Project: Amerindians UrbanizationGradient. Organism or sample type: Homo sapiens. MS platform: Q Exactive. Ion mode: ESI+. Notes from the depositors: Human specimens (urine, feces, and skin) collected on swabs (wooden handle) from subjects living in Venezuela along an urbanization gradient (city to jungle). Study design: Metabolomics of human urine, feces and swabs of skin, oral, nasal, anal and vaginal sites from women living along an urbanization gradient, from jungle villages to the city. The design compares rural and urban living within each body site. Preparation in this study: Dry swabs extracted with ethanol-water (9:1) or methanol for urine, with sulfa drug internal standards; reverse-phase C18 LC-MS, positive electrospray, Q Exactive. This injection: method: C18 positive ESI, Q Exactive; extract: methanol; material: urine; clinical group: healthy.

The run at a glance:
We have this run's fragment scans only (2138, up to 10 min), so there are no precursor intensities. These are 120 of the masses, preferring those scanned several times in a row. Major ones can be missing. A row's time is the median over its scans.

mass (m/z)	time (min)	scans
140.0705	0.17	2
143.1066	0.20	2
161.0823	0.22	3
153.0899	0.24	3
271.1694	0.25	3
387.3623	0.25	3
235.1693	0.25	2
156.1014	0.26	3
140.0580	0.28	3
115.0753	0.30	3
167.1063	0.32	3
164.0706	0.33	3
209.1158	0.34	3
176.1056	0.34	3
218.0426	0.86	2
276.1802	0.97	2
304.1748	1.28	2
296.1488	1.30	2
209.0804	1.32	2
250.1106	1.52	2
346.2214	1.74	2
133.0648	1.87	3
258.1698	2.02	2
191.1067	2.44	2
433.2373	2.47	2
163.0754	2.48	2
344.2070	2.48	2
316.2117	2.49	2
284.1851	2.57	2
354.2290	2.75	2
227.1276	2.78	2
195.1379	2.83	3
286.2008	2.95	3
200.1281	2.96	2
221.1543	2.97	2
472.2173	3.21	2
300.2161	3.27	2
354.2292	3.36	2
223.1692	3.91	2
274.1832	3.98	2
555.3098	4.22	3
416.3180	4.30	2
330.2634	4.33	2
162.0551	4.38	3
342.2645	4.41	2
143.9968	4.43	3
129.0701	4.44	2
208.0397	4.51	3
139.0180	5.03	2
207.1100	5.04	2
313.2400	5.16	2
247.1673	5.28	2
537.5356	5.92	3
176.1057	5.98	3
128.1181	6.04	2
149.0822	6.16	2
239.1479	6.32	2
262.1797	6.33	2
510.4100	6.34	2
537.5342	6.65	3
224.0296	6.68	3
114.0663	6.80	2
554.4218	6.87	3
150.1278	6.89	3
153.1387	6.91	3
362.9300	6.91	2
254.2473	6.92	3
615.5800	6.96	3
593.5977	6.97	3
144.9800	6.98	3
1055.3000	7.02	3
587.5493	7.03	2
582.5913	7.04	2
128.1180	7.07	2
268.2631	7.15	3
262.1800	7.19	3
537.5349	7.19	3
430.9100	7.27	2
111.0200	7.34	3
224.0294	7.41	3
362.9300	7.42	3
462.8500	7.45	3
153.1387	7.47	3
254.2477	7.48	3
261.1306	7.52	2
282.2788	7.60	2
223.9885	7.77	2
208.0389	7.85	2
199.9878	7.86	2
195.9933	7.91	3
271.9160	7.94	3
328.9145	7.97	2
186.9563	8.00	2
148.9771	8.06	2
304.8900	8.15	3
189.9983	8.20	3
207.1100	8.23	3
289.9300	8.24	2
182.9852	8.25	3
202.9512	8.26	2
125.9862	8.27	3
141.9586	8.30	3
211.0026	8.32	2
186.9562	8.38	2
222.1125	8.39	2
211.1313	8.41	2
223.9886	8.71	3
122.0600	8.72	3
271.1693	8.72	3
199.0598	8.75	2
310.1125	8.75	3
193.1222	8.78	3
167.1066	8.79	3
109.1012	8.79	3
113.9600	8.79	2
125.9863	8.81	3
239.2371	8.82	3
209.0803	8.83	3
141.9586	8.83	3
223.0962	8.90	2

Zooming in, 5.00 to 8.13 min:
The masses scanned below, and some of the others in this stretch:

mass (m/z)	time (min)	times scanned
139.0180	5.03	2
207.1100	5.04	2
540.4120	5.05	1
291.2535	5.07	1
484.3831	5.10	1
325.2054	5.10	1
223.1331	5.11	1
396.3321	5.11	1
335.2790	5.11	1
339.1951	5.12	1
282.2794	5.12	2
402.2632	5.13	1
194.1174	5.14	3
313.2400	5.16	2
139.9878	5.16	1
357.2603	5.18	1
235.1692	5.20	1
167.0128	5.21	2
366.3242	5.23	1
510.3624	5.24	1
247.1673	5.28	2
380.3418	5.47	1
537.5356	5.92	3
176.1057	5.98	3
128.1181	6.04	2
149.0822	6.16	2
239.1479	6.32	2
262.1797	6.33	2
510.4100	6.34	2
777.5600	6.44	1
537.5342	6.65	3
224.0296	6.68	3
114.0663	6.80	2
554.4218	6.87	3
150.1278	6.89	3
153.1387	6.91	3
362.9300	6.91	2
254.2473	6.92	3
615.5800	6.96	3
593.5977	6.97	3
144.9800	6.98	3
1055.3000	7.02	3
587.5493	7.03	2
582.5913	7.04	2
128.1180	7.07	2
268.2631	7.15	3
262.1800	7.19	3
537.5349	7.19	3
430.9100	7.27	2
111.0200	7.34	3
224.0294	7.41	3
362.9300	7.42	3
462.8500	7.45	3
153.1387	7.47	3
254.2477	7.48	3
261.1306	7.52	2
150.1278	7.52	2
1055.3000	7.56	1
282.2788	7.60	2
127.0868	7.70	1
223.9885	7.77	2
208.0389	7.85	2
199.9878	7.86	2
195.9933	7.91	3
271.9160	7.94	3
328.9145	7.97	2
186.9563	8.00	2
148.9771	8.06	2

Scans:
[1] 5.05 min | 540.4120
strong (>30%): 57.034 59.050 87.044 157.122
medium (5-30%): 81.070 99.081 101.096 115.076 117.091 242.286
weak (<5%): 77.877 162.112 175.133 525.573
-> C27H58NO9+; most likely C27H54O9 as [M+NH4]+. No structure assigned. Estimated probability 0.86. Likely class: Organooxygen compounds.
Chance of each structure for C27H54O9 [M+NH4]+:
  C=CCOCC(C)OCC(C)OCC(C)OCC(C)OCC(C)OCC(C)OCC(C)OCC(C)O (in silico), p=0.19
  C=CCOC(C)COC(C)COC(C)COC(C)COC(C)COC(C)COC(C)COC(C)CO (in silico), p=0.03
  something else, p=0.78
Peaks:
  242.286: C16H36N+
  175.133: C9H19O3+
  162.112: C7H16NO3+
  157.122: C9H17O2+
  117.091: C6H13O2+
  115.076: C6H11O2+
  101.096: C6H13O+
  99.081: C6H11O+
  87.044: C4H7O2+
  81.070: C6H9+
  59.050: C3H7O+
  57.034: C3H5O+

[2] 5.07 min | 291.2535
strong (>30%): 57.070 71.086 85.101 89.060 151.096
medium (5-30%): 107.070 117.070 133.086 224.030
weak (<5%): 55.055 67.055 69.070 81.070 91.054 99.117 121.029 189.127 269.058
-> [M+H]+ of C16H34O4; a weak lead is 2-[2-(2-decoxyethoxy)ethoxy]ethanol, CCCCCCCCCCOCCOCCOCCO or something close to it. Estimated probability 0.53. Likely class: Organooxygen compounds.
Peaks:
  151.096: C6H15O4+ (loss of C10H20)
  107.070: C4H11O3+ (loss of C12H24O)
  99.117: C7H15+ (loss of C9H20O4)
  85.101: C6H13+
  81.070: C6H9+
  71.086: C5H11+
  69.070: C5H9+
  57.070: C4H9+

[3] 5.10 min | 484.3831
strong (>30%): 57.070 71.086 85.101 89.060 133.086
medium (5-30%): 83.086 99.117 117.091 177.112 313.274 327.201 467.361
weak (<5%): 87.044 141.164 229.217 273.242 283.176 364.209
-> [M+NH4]+ of C24H50O8; a weak lead is CCCCCCCCCCOCCOCCOCCOCCOCCOCCOCCO or something close to it. Estimated probability 0.67. Likely class: Organooxygen compounds.
Peaks:
  467.361: C24H51O8+ (loss of NH3)
  327.201: C14H31O8+ (loss of C10H23N)
  229.217: C14H29O2+
  177.112: C8H17O4+
  141.164: C10H21+
  133.086: C6H13O3+
  117.091: C6H13O2+
  99.117: C7H15+
  89.060: C4H9O2+
  85.101: C6H13+
  83.086: C6H11+
  71.086: C5H11+
  57.070: C4H9+

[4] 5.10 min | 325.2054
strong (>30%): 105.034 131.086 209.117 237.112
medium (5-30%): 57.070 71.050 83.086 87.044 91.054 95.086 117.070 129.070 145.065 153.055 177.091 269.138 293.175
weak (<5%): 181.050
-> Small ions: 131.086 C10H11+, 117.070 C9H9+, 95.086 C7H11+, 91.054 C7H7+, 87.044 C4H7O2+, 83.086 C6H11+, 71.050 C4H7O+, 57.070 C4H9+. Commonly read as 91.054 (benzyl or tropylium), though other structures fit.

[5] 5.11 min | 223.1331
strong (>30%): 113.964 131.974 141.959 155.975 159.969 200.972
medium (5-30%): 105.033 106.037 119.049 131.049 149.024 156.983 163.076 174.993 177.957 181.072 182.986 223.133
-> Ion formula probably C13H19O3+. This scan alone may not settle the call. Some main peaks are unassigned, so the spectrum may be mixed.

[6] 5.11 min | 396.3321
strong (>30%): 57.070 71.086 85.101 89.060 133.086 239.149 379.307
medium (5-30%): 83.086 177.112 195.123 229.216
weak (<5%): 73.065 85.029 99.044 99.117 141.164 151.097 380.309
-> [M+NH4]+ of C20H42O6; a weak lead is 2-[2-[2-[2-(2-decoxyethoxy)ethoxy]ethoxy]ethoxy]ethanol, CCCCCCCCCCOCCOCCOCCOCCOCCO or something close to it. Estimated probability 0.53. Likely class: Organooxygen compounds.
Peaks:
  379.307: C20H43O6+ (loss of NH3)
  239.149: C10H23O6+ (loss of C10H23N)
  195.123: C8H19O5+
  177.112: C8H17O4+
  151.097: C6H15O4+
  141.164: C10H21+
  133.086: C6H13O3+
  99.117: C7H15+
  89.060: C4H9O2+
  85.101: C6H13+
  85.029: C4H5O2+
  83.086: C6H11+
  71.086: C5H11+
  57.070: C4H9+

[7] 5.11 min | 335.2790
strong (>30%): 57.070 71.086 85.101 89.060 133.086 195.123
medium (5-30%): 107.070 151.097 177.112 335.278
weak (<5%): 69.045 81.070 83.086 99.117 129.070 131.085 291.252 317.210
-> [M+H]+ of C18H38O5; a weak lead is 2-[2-[2-(2-decoxyethoxy)ethoxy]ethoxy]ethanol, CCCCCCCCCCOCCOCCOCCOCCO or something close to it. Estimated probability 0.70. Likely class: Organooxygen compounds.
Peaks:
  335.278: C18H39O5+ precursor
  195.123: C8H19O5+ (loss of C10H20)
  151.097: C6H15O4+ (loss of C12H24O)
  107.070: C4H11O3+
  85.101: C6H13+
  71.086: C5H11+
  57.070: C4H9+

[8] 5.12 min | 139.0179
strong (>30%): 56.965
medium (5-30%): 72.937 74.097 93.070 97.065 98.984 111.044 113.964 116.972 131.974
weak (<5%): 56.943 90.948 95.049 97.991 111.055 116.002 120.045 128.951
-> Likely calcium adduct ion: CaC4H7N2O+. Estimated probability 0.79.

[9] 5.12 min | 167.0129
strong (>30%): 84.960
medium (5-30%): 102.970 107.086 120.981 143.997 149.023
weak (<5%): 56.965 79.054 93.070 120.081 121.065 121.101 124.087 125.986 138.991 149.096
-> Likely inorganic or metal-containing ion. Estimated probability 0.80.

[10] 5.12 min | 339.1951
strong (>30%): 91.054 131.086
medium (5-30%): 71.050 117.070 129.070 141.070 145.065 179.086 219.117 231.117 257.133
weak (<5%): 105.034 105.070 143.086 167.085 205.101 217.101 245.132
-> C22H27O3+; most likely C22H26O3 as [M+H]+. No structure assigned. Estimated probability 0.76.
Peaks:
  257.133: C20H17+
  245.132: C19H17+
  219.117: C17H15+ (loss of C5H12O3)
  205.101: C16H13+ (loss of C6H14O3)
  179.086: C14H11+ (loss of C8H16O3)
  145.065: C10H9O+ (loss of C12H18O2)
  141.070: C11H9+ (loss of C11H18O3)
  131.086: C10H11+
  129.070: C10H9+
  117.070: C9H9+
  105.034: C7H5O+
  91.054: C7H7+
  71.050: C4H7O+

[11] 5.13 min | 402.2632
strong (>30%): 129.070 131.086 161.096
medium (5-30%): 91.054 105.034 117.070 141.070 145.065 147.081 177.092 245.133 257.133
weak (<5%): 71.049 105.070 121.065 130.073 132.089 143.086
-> Composition C24H36NO4+; not identified further. This scan alone may not settle the call. Estimated probability 0.92.
Peaks:
  177.092: C11H13O2+
  161.096: C11H13O+
  147.081: C10H11O+
  145.065: C10H9O+
  141.070: C11H9+
  131.086: C10H11+
  129.070: C10H9+
  117.070: C9H9+
  105.034: C7H5O+
  91.054: C7H7+

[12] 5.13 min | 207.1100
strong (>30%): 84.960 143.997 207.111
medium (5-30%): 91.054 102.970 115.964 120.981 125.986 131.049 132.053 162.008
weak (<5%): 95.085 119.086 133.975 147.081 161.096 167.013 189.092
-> Ion formula probably C9H16N2NaO2+. This ion alone may not settle the call. Some main peaks are unassigned, so the spectrum may be mixed.

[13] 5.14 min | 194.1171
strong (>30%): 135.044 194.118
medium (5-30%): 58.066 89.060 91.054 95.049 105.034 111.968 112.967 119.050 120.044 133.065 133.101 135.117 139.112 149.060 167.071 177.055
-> Ion formula probably C11H16NO2+. Estimated probability 0.57.
Peaks:
  194.118: C11H16NO2+ precursor
  149.060: C9H9O2+ (loss of C2H7N)
  139.112: C9H15O+ (loss of C2HNO)
  135.117: C10H15+ (loss of CHNO2)
  135.044: C8H7O2+ (loss of C3H9N)
  133.101: C10H13+ (loss of CH3NO2)
  133.065: C9H9O+ (loss of C2H7NO)
  120.044: C7H6NO+ (loss of C4H10O)
  119.050: C8H7O+ (loss of C3H9NO)
  105.034: C7H5O+ (loss of C4H11NO)
  95.049: C6H7O+ (loss of C5H9NO)
  91.054: C7H7+ (loss of C4H9NO2)
  58.066: C3H8N+ (loss of C8H8O2)

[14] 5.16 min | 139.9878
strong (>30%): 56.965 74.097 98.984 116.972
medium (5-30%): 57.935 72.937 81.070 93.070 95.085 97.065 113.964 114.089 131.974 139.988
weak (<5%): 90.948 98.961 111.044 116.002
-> Likely inorganic or metal-containing ion. This scan alone may not settle the call. Estimated probability 0.78.

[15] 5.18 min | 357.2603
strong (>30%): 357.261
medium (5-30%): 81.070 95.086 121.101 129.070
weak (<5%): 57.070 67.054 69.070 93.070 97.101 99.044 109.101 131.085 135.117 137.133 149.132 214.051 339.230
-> Comes out with scan 7, and together they fit one molecule, C18H38O5, as [M+H]+ there and [M+Na]+ here. [M+Na]+ of C18H38O5; a weak lead is 2-[2-[2-(2-decoxyethoxy)ethoxy]ethoxy]ethanol, CCCCCCCCCCOCCOCCOCCOCCO or something close to it. Estimated probability 0.63. Likely class: Organooxygen compounds. This ion alone may not settle the call.
Peaks:
  357.261: C18H38NaO5+ precursor
  149.132: C11H17+
  137.133: C10H17+
  135.117: C10H15+
  131.085: C10H11+
  121.101: C9H13+
  109.101: C8H13+
  99.044: C5H7O2+
  97.101: C7H13+
  95.086: C7H11+
  93.070: C7H9+
  81.070: C6H9+
  69.070: C5H9+
  67.054: C5H7+
  57.070: C4H9+

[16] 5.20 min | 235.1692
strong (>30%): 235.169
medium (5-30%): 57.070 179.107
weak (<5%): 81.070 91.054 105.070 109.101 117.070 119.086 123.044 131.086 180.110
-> [M+H]+ of C15H22O2; a weak lead is 3,5-Ditert-butyl-4-hydroxybenzaldehyde, CC(C)(C)c1cc(C=O)cc(C(C)(C)C)c1O or something close to it. Estimated probability 0.58.
Chance of each structure for C15H22O2 [M+H]+:
  3,5-Ditert-butyl-4-hydroxybenzaldehyde, CC(C)(C)c1cc(C=O)cc(C(C)(C)C)c1O, p=0.44
  3,5-Di-tert-butylsalicylaldehyde, CC(C)(C)c1cc(C=O)c(O)c(C(C)(C)C)c1, p=0.06
  something else, p=0.50
Peaks:
  235.169: C15H23O2+ precursor
  179.107: C11H15O2+ (loss of C4H8)
  131.086: C10H11+ (loss of C5H12O2)
  123.044: C7H7O2+ (loss of C8H16)
  117.070: C9H9+ (loss of C6H14O2)
  91.054: C7H7+ (loss of C8H16O2)
  57.070: C4H9+ (loss of C11H14O2)

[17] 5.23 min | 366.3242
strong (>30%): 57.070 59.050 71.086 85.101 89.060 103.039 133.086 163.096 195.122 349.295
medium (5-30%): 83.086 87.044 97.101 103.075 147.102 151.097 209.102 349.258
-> Small ions: 103.039 C4H7O3+, 97.101 C7H13+, 89.060 C4H9O2+, 87.044 C4H7O2+, 85.101 C6H13+, 83.086 C6H11+, 71.086 C5H11+, 59.050 C3H7O+, 57.070 C4H9+. Commonly read as 89.060 (polyethylene glycol unit), though other structures fit.

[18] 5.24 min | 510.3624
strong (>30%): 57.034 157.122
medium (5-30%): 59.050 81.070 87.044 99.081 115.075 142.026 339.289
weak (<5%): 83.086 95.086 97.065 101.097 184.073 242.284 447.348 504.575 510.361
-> Tentative formulas, best first: C25H52NO9+, score 0.40; C29H52NO4S+, score 0.28. Small ions: 87.044 C4H7O2+, 81.070 C6H9+, 59.050 C3H7O+, 57.034 C3H5O+.

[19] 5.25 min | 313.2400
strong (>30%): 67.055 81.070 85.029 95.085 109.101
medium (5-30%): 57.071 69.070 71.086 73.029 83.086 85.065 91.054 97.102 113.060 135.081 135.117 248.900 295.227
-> Small ions: 135.117 C10H15+, 113.060 C6H9O2+, 109.101 C8H13+, 97.102 C7H13+, 95.085 C7H11+, 91.054 C7H7+, 85.065 C5H9O+, 85.029 C4H5O2+, 83.086 C6H11+, 81.070 C6H9+, 73.029 C3H5O2+, 71.086 C5H11+, 69.070 C5H9+, 67.055 C5H7+, 57.071 C4H9+.

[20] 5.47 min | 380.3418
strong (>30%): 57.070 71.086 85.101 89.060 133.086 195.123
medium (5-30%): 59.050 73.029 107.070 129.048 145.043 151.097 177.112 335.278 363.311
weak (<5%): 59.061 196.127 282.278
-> Small ions: 107.070 C4H11O3+, 89.060 C4H9O2+, 85.101 C6H13+, 73.029 C3H5O2+, 71.086 C5H11+, 59.050 C3H7O+, 57.070 C4H9+. Commonly read as 89.060 (polyethylene glycol unit), though other structures fit.

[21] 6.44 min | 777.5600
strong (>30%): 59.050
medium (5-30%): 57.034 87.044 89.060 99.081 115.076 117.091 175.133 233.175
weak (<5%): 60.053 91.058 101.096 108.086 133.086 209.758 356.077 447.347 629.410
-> Small ions: 115.076 C6H11O2+, 89.060 C4H9O2+, 87.044 C4H7O2+, 59.050 C3H7O+, 57.034 C3H5O+.

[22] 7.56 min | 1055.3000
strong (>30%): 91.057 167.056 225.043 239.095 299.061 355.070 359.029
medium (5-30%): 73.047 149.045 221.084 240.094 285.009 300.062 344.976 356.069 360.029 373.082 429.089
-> Likely siloxane background ion. Estimated probability 0.95.

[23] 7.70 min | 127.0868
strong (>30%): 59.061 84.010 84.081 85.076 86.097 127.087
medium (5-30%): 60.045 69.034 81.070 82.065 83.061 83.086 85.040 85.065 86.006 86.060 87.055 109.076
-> Composition C6H11N2O+; not identified further. Estimated probability 1.00.
Peaks:
  127.087: C6H11N2O+ precursor
  109.076: C6H9N2+ (loss of H2O)
  87.055: C3H7N2O+ (loss of C3H4)
  86.060: C4H8NO+ (loss of C2H3N)
  85.076: C4H9N2+ (loss of C2H2O)
  85.065: C5H9O+ (loss of CH2N2)
  85.040: C3H5N2O+ (loss of C3H6)
  84.081: C5H10N+ (loss of HNCO)
  83.061: C4H7N2+ (loss of C2H4O)
  82.065: C5H8N+ (loss of CH3NO)
  69.034: C4H5O+ (loss of C2H6N2)
  60.045: C2H6NO+ (loss of C4H5N)
  59.061: C2H7N2+ (loss of C4H4O)

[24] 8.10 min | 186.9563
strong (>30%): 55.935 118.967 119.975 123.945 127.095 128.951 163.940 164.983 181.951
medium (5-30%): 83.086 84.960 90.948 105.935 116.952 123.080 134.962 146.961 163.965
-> Likely inorganic or metal-containing ion. Estimated probability 0.80.

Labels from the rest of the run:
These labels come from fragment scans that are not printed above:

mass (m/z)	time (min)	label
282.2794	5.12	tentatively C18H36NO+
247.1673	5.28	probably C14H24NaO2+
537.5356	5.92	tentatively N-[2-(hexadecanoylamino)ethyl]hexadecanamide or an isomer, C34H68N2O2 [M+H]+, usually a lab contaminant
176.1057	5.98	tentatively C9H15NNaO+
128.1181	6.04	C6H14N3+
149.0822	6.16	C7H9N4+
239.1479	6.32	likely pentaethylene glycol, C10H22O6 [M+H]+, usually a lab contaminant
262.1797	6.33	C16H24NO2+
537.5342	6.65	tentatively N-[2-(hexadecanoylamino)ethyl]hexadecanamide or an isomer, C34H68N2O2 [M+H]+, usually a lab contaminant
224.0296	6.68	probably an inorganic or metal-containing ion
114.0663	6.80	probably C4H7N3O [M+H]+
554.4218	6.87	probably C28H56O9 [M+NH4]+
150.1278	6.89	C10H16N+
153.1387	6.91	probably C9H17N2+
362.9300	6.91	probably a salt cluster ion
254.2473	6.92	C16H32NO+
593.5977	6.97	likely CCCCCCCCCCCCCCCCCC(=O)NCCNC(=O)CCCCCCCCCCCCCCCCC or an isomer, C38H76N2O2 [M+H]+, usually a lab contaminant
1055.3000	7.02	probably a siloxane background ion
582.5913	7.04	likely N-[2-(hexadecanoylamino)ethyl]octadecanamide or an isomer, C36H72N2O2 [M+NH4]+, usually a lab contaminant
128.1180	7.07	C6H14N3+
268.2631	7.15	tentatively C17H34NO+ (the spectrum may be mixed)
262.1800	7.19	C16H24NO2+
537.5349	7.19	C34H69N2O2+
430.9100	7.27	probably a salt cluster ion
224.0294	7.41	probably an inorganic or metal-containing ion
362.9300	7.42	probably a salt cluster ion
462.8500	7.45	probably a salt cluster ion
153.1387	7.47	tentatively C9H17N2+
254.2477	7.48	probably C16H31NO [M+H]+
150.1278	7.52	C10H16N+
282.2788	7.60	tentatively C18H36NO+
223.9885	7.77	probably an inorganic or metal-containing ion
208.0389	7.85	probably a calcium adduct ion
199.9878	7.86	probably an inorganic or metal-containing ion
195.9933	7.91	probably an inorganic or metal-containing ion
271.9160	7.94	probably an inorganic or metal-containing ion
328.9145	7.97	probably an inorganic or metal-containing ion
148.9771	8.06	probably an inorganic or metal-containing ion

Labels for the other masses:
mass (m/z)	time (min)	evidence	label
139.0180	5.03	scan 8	probably a calcium adduct ion
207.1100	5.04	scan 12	tentatively C9H16N2NaO2+ (the spectrum may be mixed)
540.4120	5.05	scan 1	probably C27H54O9 [M+NH4]+
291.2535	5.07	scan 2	tentatively 2-[2-(2-decoxyethoxy)ethoxy]ethanol or an isomer, C16H34O4 [M+H]+, usually a lab contaminant
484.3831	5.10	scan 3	tentatively CCCCCCCCCCOCCOCCOCCOCCOCCOCCOCCO or an isomer, C24H50O8 [M+NH4]+, usually a lab contaminant
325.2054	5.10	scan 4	unlabelled
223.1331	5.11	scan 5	tentatively C13H19O3+ (the spectrum may be mixed)
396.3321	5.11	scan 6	tentatively 2-[2-[2-[2-(2-decoxyethoxy)ethoxy]ethoxy]ethoxy]ethanol or an isomer, C20H42O6 [M+NH4]+, usually a lab contaminant
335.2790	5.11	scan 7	tentatively 2-[2-[2-(2-decoxyethoxy)ethoxy]ethoxy]ethanol or an isomer, C18H38O5 [M+H]+, usually a lab contaminant
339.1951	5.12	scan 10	probably C22H26O3 [M+H]+
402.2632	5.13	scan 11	probably C24H36NO4+
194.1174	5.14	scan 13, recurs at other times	tentatively C11H16NO2+ (perhaps background, or a peak's tail)
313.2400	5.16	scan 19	unlabelled
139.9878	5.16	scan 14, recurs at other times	probably an inorganic or metal-containing ion (perhaps background, or a peak's tail)
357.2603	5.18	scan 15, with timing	probably [M+Na]+ of the molecule that gives 335.2790 (C18H38O5), usually a lab contaminant
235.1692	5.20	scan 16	tentatively 3,5-Ditert-butyl-4-hydroxybenzaldehyde or an isomer, C15H22O2 [M+H]+, usually a lab contaminant
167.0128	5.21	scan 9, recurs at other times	probably an inorganic or metal-containing ion (perhaps background, or a peak's tail)
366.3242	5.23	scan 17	unlabelled
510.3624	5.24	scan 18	unlabelled
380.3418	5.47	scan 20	unlabelled
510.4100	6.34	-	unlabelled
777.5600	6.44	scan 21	unlabelled
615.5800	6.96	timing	probably [M+Na]+ of the molecule that gives 593.5977 (C38H76N2O2), usually a lab contaminant
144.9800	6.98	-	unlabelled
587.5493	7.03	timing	probably [M+Na]+ of the molecule that gives 582.5913 (likely N-[2-(hexadecanoylamino)ethyl]octadecanamide or an isomer), usually a lab contaminant
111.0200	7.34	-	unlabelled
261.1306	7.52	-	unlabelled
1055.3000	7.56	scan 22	probably a siloxane background ion
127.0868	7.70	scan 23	C6H11N2O+
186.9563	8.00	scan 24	probably an inorganic or metal-containing ion

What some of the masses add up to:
- At 5.11 min, 2 masses probably come from one molecule, tentatively 2-[2-[2-(2-decoxyethoxy)ethoxy]ethoxy]ethanol or an isomer (C18H38O5), usually a lab contaminant: 335.2790 [M+H]+ and 357.2603 [M+Na]+.
- At 6.97 min, 2 masses probably come from one molecule, likely CCCCCCCCCCCCCCCCCC(=O)NCCNC(=O)CCCCCCCCCCCCCCCCC or an isomer (C38H76N2O2), usually a lab contaminant: 593.5977 [M+H]+ and 615.5800 [M+Na]+.
- At 7.04 min, 2 masses probably come from one molecule, likely N-[2-(hexadecanoylamino)ethyl]octadecanamide or an isomer (C36H72N2O2), usually a lab contaminant: 582.5913 [M+NH4]+ and 587.5493 [M+Na]+.